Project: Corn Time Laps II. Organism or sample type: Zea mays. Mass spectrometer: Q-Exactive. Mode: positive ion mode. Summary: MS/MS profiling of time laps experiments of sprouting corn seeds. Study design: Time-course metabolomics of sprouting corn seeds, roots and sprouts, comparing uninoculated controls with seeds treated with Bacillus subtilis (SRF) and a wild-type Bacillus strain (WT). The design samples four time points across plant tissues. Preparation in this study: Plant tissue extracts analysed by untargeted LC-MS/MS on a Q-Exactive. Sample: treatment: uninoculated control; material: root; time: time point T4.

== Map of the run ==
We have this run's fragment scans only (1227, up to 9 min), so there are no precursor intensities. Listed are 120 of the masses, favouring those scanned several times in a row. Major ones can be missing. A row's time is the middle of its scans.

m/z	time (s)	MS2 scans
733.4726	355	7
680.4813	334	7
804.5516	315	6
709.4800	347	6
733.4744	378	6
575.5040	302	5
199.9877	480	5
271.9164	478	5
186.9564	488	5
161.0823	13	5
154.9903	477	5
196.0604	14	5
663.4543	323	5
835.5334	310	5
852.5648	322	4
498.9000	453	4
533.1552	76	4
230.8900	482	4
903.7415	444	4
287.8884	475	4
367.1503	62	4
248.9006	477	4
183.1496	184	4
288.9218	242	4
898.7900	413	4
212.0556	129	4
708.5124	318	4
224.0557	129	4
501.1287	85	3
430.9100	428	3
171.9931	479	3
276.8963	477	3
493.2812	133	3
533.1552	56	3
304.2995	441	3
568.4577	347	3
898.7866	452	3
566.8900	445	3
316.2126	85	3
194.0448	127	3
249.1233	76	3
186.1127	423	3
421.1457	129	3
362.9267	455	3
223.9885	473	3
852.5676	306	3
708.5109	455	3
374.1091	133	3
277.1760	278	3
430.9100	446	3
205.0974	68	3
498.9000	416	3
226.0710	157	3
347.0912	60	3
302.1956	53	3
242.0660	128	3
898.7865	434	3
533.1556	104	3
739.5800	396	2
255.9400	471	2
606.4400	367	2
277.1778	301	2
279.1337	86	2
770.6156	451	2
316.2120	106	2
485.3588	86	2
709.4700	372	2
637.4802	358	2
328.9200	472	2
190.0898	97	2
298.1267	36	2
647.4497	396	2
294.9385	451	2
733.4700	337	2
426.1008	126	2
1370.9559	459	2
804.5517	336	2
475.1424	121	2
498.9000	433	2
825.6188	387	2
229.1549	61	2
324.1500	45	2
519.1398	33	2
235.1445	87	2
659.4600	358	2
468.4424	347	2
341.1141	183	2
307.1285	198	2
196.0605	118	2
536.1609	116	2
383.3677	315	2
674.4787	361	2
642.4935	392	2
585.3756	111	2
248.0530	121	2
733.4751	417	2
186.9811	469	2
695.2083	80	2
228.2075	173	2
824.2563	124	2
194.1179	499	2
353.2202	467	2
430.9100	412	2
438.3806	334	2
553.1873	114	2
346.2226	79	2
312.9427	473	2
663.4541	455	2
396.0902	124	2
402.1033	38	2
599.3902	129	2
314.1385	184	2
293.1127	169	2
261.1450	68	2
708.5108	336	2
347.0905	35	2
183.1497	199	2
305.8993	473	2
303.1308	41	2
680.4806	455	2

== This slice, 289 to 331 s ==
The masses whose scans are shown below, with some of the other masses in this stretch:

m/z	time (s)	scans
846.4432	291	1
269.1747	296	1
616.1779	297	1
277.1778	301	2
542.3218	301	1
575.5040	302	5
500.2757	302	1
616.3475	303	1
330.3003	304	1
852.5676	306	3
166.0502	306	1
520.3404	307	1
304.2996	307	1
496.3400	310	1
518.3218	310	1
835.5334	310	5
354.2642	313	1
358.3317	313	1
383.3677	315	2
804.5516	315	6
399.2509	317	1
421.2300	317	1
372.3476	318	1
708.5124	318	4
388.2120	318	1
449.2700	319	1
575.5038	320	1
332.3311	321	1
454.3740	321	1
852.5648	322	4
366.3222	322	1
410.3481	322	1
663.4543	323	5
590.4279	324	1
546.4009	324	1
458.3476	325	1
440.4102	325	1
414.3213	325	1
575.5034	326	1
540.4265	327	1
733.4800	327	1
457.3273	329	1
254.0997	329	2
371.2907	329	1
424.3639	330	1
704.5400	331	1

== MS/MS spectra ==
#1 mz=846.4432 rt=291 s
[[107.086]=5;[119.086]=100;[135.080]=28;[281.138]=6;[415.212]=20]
Low-mass fragments fit 135.080 C9H11O+, 119.086 C9H11+, 107.086 C8H11+.

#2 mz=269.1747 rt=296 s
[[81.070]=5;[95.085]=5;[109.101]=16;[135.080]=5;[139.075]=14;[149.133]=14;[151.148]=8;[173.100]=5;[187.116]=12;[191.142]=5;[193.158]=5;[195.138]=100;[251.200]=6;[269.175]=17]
Likely formula C15H24O4 ([M+H]+, ion C15H25O4+). Confidence 0.85.
Peak assignments: 269.175: C15H25O4+ (precursor) | 195.138: C12H19O2+ (C3H6O2 lost) | 193.158: C13H21O+ (C2H4O3 lost) | 191.142: C13H19O+ (C2H6O3 lost) | 151.148: C11H19+ | 149.133: C11H17+ | 139.075: C8H11O2+ | 135.080: C9H11O+ | 109.101: C8H13+ | 95.085: C7H11+ | 81.070: C6H9+

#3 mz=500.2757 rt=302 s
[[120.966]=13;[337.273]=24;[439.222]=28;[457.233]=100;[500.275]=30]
Probably LPE 18:2, C23H44NO7P, as [M+Na]+. This scan alone may not settle the call. Confidence 0.85.
Peak assignments: 500.275: C23H44NNaO7P+ (precursor) | 457.233: C21H39NaO7P+ (C2H5N lost) | 439.222: C21H37NaO6P+ (C2H7NO lost)

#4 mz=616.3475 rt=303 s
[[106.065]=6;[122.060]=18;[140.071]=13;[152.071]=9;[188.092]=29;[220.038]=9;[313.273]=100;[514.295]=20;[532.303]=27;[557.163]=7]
Likely formula C27H54NO12P ([M+H]+, ion C27H55NO12P+). Confidence 0.94. Class: Glycerophospholipids.
Chance of each structure for C27H54NO12P [M+H]+: 24% CCCCCCCCCCCCCCCC(=O)OCC(O)COP(=O)(O)OCCNCC1(O)OCC(O)C(O)C1O | 9% CCCCCCCCCCCCCCCC(=O)OC(CO)COP(=O)(O)OCCNCC1(O)OCC(O)C(O)C1O | 67% other
Peak assignments: 532.303: C26H47NO8P+ | 514.295: C26H45NO7P+ | 313.273: C19H37O3+ | 220.038: C7H11NO5P+ | 188.092: C8H14NO4+ | 152.071: C8H10NO2+ | 140.071: C7H10NO2+ | 122.060: C7H8NO+ | 106.065: C7H8N+

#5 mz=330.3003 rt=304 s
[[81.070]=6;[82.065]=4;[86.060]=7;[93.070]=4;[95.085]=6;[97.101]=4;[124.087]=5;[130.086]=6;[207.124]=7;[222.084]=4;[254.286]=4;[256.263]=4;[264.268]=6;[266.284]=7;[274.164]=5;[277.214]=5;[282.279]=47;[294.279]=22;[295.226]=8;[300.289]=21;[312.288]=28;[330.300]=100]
Ion formula C19H40NO3+; adduct and structure open. Confidence 0.99.
Peak assignments: 330.300: C19H40NO3+ (precursor) | 312.288: C19H38NO2+ (H2O lost) | 300.289: C18H38NO2+ (CH2O lost) | 294.279: C19H36NO+ (2 H2O lost) | 282.279: C18H36NO+ (CH4O2 lost) | 266.284: C18H36N+ (CH2O2 + H2O lost) | 264.268: C18H34N+ | 256.263: C16H34NO+ (C3H6O2 lost) | 130.086: C6H12NO2+ | 97.101: C7H13+ | 95.085: C7H11+ | 93.070: C7H9+ | 86.060: C4H8NO+ | 82.065: C5H8N+ | 81.070: C6H9+

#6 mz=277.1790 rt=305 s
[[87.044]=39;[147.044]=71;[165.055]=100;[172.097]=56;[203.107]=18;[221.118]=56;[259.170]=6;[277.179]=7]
[M+H]+ of C17H24O3, probably 3,5-Di-tert-butyl-4-hydroxycinnamic acid, (E)-, CC(C)(C)c1cc(C=CC(=O)O)cc(C(C)(C)C)c1O. Confidence 0.71. Class: Cinnamic acids and derivatives.
Chance of each structure for C17H24O3 [M+H]+: 71% 3,5-Di-tert-butyl-4-hydroxycinnamic acid, (E)-, CC(C)(C)c1cc(C=CC(=O)O)cc(C(C)(C)C)c1O | 29% other
Peak assignments: 277.179: C17H25O3+ (precursor) | 259.170: C17H23O2+ (H2O lost) | 221.118: C13H17O3+ (C4H8 lost) | 203.107: C13H15O2+ (C4H10O lost) | 165.055: C9H9O3+ | 147.044: C9H7O2+ coumaroyl acylium | 87.044: C4H7O2+

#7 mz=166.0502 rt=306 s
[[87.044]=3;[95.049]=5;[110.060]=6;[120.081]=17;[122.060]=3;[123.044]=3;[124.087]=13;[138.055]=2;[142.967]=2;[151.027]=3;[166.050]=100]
Likely formula C8H7NO3 ([M+H]+, ion C8H8NO3+).

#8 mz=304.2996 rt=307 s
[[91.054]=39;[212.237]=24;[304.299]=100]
Benzododecinium, CCCCCCCCCCCC[N+](C)(C)Cc1ccccc1 or a close isomer (C21H38N, [M]+). Confidence 0.97. Class: Benzene and substituted derivatives.
Peak assignments: 304.299: C21H38N+ (precursor) | 212.237: C14H30N+ (C7H8 lost) | 91.054: C7H7+

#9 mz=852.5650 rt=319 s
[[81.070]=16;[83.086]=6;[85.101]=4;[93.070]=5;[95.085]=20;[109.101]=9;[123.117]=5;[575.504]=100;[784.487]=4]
A weak lead: PI 34:2, C43H79O13P, [M+NH4]+. Confidence 0.58.
Peak assignments: 575.504: C37H67O4+ | 123.117: C9H15+ | 109.101: C8H13+ | 95.085: C7H11+ | 93.070: C7H9+ | 85.101: C6H13+ | 83.086: C6H11+ | 81.070: C6H9+

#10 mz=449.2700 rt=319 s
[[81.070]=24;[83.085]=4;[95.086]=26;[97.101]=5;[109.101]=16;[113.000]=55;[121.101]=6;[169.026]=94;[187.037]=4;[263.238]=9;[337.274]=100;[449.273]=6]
Low-mass fragments fit 121.101 C9H13+, 109.101 C8H13+, 97.101 C7H13+, 95.086 C7H11+, 81.070 C6H9+.

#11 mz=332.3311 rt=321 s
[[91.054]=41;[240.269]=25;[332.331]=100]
Benzyl-dimethyl-tetradecylammonium, CCCCCCCCCCCCCC[N+](C)(C)Cc1ccccc1 or a close isomer (C23H42N, [M]+). Confidence 0.97. Class: Benzene and substituted derivatives.
Peak assignments: 332.331: C23H42N+ (precursor) | 240.269: C16H34N+ (C7H8 lost) | 91.054: C7H7+

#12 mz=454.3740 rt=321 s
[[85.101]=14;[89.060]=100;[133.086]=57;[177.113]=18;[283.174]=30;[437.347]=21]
[M+NH4]+ of C23H48O7; a weak lead is CCCCCCCCCCCOCCOCCOCCOCCOCCOCCO or something close to it. Confidence 0.65. Class: Organooxygen compounds.
Peak assignments: 437.347: C23H49O7+ (NH3 lost) | 283.174: C12H27O7+ | 177.113: C8H17O4+ | 133.086: C6H13O3+ | 89.060: C4H9O2+ | 85.101: C6H13+

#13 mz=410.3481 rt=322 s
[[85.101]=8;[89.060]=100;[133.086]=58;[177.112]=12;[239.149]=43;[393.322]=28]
[M+NH4]+ of C21H44O6; a weak lead is 2-[2-[2-[2-(2-undecoxyethoxy)ethoxy]ethoxy]ethoxy]ethanol, CCCCCCCCCCCOCCOCCOCCOCCOCCO or something close to it. Confidence 0.66. Class: Organooxygen compounds.
Peak assignments: 393.322: C21H45O6+ (NH3 lost) | 239.149: C10H23O6+ | 85.101: C6H13+

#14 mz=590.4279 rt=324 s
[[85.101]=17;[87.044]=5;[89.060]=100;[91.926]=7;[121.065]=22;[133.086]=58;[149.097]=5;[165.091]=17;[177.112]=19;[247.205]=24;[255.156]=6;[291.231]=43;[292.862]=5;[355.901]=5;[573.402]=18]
[M+NH4]+ of C31H56O9; a weak lead is CCCCCCCCCc1ccc(OCCOCCOCCOCCOCCOCCOCCOCCO)cc1 or something close to it. Confidence 0.52. Class: Phenol ethers.
Chance of each structure for C31H56O9 [M+NH4]+: 30% CCCCCCCCCc1ccc(OCCOCCOCCOCCOCCOCCOCCOCCO)cc1 | 20% CCCCCCC(C)(C)c1ccc(OCCOCCOCCOCCOCCOCCOCCOCCO)cc1 | 50% other
Peak assignments: 573.402: C31H57O9+ (NH3 lost) | 291.231: C19H31O2+ | 247.205: C17H27O+ | 165.091: C10H13O2+ | 149.097: C10H13O+ | 121.065: C8H9O+ | 87.044: C4H7O2+ | 85.101: C6H13+

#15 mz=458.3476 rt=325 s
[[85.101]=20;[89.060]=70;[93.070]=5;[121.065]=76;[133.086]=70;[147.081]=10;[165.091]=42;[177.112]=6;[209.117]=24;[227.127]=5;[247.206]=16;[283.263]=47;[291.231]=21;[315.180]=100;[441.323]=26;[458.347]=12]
Likely formula C25H44O6 ([M+NH4]+, ion C25H48NO6+). Confidence 0.99. Class: Benzene and substituted derivatives.
Chance of each structure for C25H44O6 [M+NH4]+: 28% CCCCCCC(C)(C)c1ccc(OCCOCCOCCOCCOCCO)cc1 | 14% CCCCCCCCCc1ccc(OCCOCCOCCOCCOCCO)cc1 | 58% other
Peak assignments: 458.347: C25H48NO6+ (precursor) | 441.323: C25H45O6+ (NH3 lost) | 315.180: C16H27O6+ | 283.263: C18H35O2+ | 247.206: C17H27O+ | 227.127: C12H19O4+ | 209.117: C12H17O3+ | 165.091: C10H13O2+ | 147.081: C10H11O+ | 121.065: C8H9O+ | 93.070: C7H9+ | 85.101: C6H13+

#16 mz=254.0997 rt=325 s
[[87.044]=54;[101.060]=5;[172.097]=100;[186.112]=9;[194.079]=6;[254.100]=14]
[M+Na]+ of C10H17NO5; best candidate, uncertain: 2-[acetyl(2-acetyloxyethyl)amino]ethyl acetate, CC(=O)OCCN(CCOC(C)=O)C(C)=O. Confidence 0.65. Class: Carboxylic acids and derivatives.
Chance of each structure for C10H17NO5 [M+Na]+: 65% 2-[acetyl(2-acetyloxyethyl)amino]ethyl acetate, CC(=O)OCCN(CCOC(C)=O)C(C)=O | 35% other
Peak assignments: 254.100: C10H17NNaO5+ (precursor) | 194.079: C8H13NNaO3+ (C2H4O2 lost) | 186.112: C9H16NO3+ (CHNaO2 lost) | 172.097: C8H14NO3+ (C2H3NaO2 lost) | 101.060: C5H9O2+ | 87.044: C4H7O2+

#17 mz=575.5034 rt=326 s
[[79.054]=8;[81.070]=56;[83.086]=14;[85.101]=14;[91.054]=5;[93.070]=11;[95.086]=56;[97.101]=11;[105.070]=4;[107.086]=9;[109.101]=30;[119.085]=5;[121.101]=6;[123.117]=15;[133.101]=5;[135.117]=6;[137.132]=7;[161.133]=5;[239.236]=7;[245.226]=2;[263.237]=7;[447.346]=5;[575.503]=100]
Tentative composition C37H67O4+. The call may need more than this one scan. Confidence 0.75.
Peak assignments: 575.503: C37H67O4+ (precursor) | 447.346: C28H47O4+ | 263.237: C18H31O+ | 245.226: C18H29+ | 239.236: C16H31O+ | 161.133: C12H17+ | 137.132: C10H17+ | 135.117: C10H15+ | 133.101: C10H13+ | 123.117: C9H15+ | 121.101: C9H13+ | 119.085: C9H11+ | 109.101: C8H13+ | 107.086: C8H11+ | 105.070: C8H9+ | 97.101: C7H13+ | 95.086: C7H11+ | 93.070: C7H9+ | 91.054: C7H7+ | 85.101: C6H13+ | 83.086: C6H11+ | 81.070: C6H9+ | 79.054: C6H7+

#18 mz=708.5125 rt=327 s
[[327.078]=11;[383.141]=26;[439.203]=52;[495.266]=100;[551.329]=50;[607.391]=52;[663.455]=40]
Losses from the precursor: C2H7N to 663.455. Formula candidates: C44H71NO4P+, score 0.12.

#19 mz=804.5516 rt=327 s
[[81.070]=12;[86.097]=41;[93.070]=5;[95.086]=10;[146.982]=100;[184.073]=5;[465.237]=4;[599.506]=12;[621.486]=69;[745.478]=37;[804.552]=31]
A weak lead: PC 36:4, C44H80NO8P, [M+Na]+. Confidence 0.59.
Peak assignments: 804.552: C44H80NNaO8P+ (precursor) | 745.478: C41H71NaO8P+ (C3H9N lost) | 465.237: C23H39NaO6P+ | 146.982: C2H5NaO4P+ | 95.086: C7H11+ | 93.070: C7H9+ | 86.097: C5H12N+ | 81.070: C6H9+

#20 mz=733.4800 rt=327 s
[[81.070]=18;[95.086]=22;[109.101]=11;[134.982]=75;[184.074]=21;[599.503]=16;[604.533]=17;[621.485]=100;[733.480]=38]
[M+Na]+ of C40H71O8P; a weak lead is CCCCCC=CCC=CCCCCCCCC(=O)OCC(COP(=O)(O)OC)OC(=O)CCCCCCCC=CCC=CCCCCC or something close to it. Confidence 0.61.
Peak assignments: 733.480: C40H71NaO8P+ (precursor) | 134.982: CH5NaO4P+ | 109.101: C8H13+ | 95.086: C7H11+ | 81.070: C6H9+

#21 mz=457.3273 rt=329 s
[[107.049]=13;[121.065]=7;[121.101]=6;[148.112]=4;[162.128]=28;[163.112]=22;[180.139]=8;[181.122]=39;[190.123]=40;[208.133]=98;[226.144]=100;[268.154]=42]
Tentative composition C24H45N2O6+. Another ion of the same compound would help confirm this. Confidence 0.58.
Peak assignments: 268.154: C14H22NO4+ | 226.144: C12H20NO3+ | 208.133: C12H18NO2+ | 190.123: C12H16NO+ | 181.122: C11H17O2+ | 180.139: C11H18NO+ | 163.112: C11H15O+ | 162.128: C11H16N+ | 148.112: C10H14N+ | 121.101: C9H13+ | 121.065: C8H9O+ | 107.049: C7H7O+

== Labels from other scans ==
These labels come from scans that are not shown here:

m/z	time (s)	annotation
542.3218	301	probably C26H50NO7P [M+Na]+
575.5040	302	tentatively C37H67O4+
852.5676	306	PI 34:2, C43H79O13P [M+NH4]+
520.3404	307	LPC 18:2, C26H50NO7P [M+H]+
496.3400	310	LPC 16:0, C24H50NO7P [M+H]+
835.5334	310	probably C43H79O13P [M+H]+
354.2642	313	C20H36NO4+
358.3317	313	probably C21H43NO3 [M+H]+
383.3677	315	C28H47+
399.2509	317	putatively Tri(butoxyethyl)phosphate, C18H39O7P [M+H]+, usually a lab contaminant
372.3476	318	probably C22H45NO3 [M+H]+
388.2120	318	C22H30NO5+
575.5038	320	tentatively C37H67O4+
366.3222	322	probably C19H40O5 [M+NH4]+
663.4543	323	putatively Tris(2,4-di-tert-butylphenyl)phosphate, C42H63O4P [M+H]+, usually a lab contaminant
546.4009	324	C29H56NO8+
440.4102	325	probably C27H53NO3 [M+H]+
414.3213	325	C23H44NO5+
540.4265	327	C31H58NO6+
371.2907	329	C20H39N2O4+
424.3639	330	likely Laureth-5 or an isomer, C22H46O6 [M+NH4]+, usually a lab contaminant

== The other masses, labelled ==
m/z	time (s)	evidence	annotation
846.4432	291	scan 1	not assigned
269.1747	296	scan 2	probably C15H24O4 [M+H]+
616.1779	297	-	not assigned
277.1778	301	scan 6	likely 3,5-Di-tert-butyl-4-hydroxycinnamic acid, (E)-, C17H24O3 [M+H]+, usually a lab contaminant
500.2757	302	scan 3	likely LPE 18:2, C23H44NO7P [M+Na]+
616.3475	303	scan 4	probably C27H54NO12P [M+H]+
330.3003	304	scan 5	C19H40NO3+
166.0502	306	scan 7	probably C8H7NO3 [M+H]+
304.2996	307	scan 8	Benzododecinium or an isomer, C21H38N [M]+, usually a lab contaminant
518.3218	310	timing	probably [M+Na]+ of the molecule that gives 496.3400 (LPC 16:0)
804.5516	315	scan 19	tentatively PC 36:4, C44H80NO8P [M+Na]+
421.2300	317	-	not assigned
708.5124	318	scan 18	not assigned
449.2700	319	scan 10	not assigned
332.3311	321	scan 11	Benzyl-dimethyl-tetradecylammonium or an isomer, C23H42N [M]+, usually a lab contaminant
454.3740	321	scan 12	tentatively CCCCCCCCCCCOCCOCCOCCOCCOCCOCCO or an isomer, C23H48O7 [M+NH4]+, usually a lab contaminant
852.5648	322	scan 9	tentatively PI 34:2, C43H79O13P [M+NH4]+
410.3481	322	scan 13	tentatively 2-[2-[2-[2-(2-undecoxyethoxy)ethoxy]ethoxy]ethoxy]ethanol or an isomer, C21H44O6 [M+NH4]+, usually a lab contaminant
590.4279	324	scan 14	tentatively CCCCCCCCCc1ccc(OCCOCCOCCOCCOCCOCCOCCOCCO)cc1 or an isomer, C31H56O9 [M+NH4]+, usually a lab contaminant
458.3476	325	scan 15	probably C25H44O6 [M+NH4]+
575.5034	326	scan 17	tentatively C37H67O4+
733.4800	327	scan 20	tentatively CCCCCC=CCC=CCCCCCCCC(=O)OCC(COP(=O)(O)OC)OC(=O)CCCCCCCC=CCC=CCCCCC or an isomer, C40H71O8P [M+Na]+
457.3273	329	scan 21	tentatively C24H45N2O6+
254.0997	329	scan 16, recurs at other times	tentatively 2-[acetyl(2-acetyloxyethyl)amino]ethyl acetate, C10H17NO5 [M+Na]+, usually a lab contaminant (perhaps background, or a peak's tail)
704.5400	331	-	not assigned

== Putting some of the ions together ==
- At 310 s, 2 masses probably come from one molecule, LPC 16:0 (C24H50NO7P): 496.3400 [M+H]+ and 518.3218 [M+Na]+.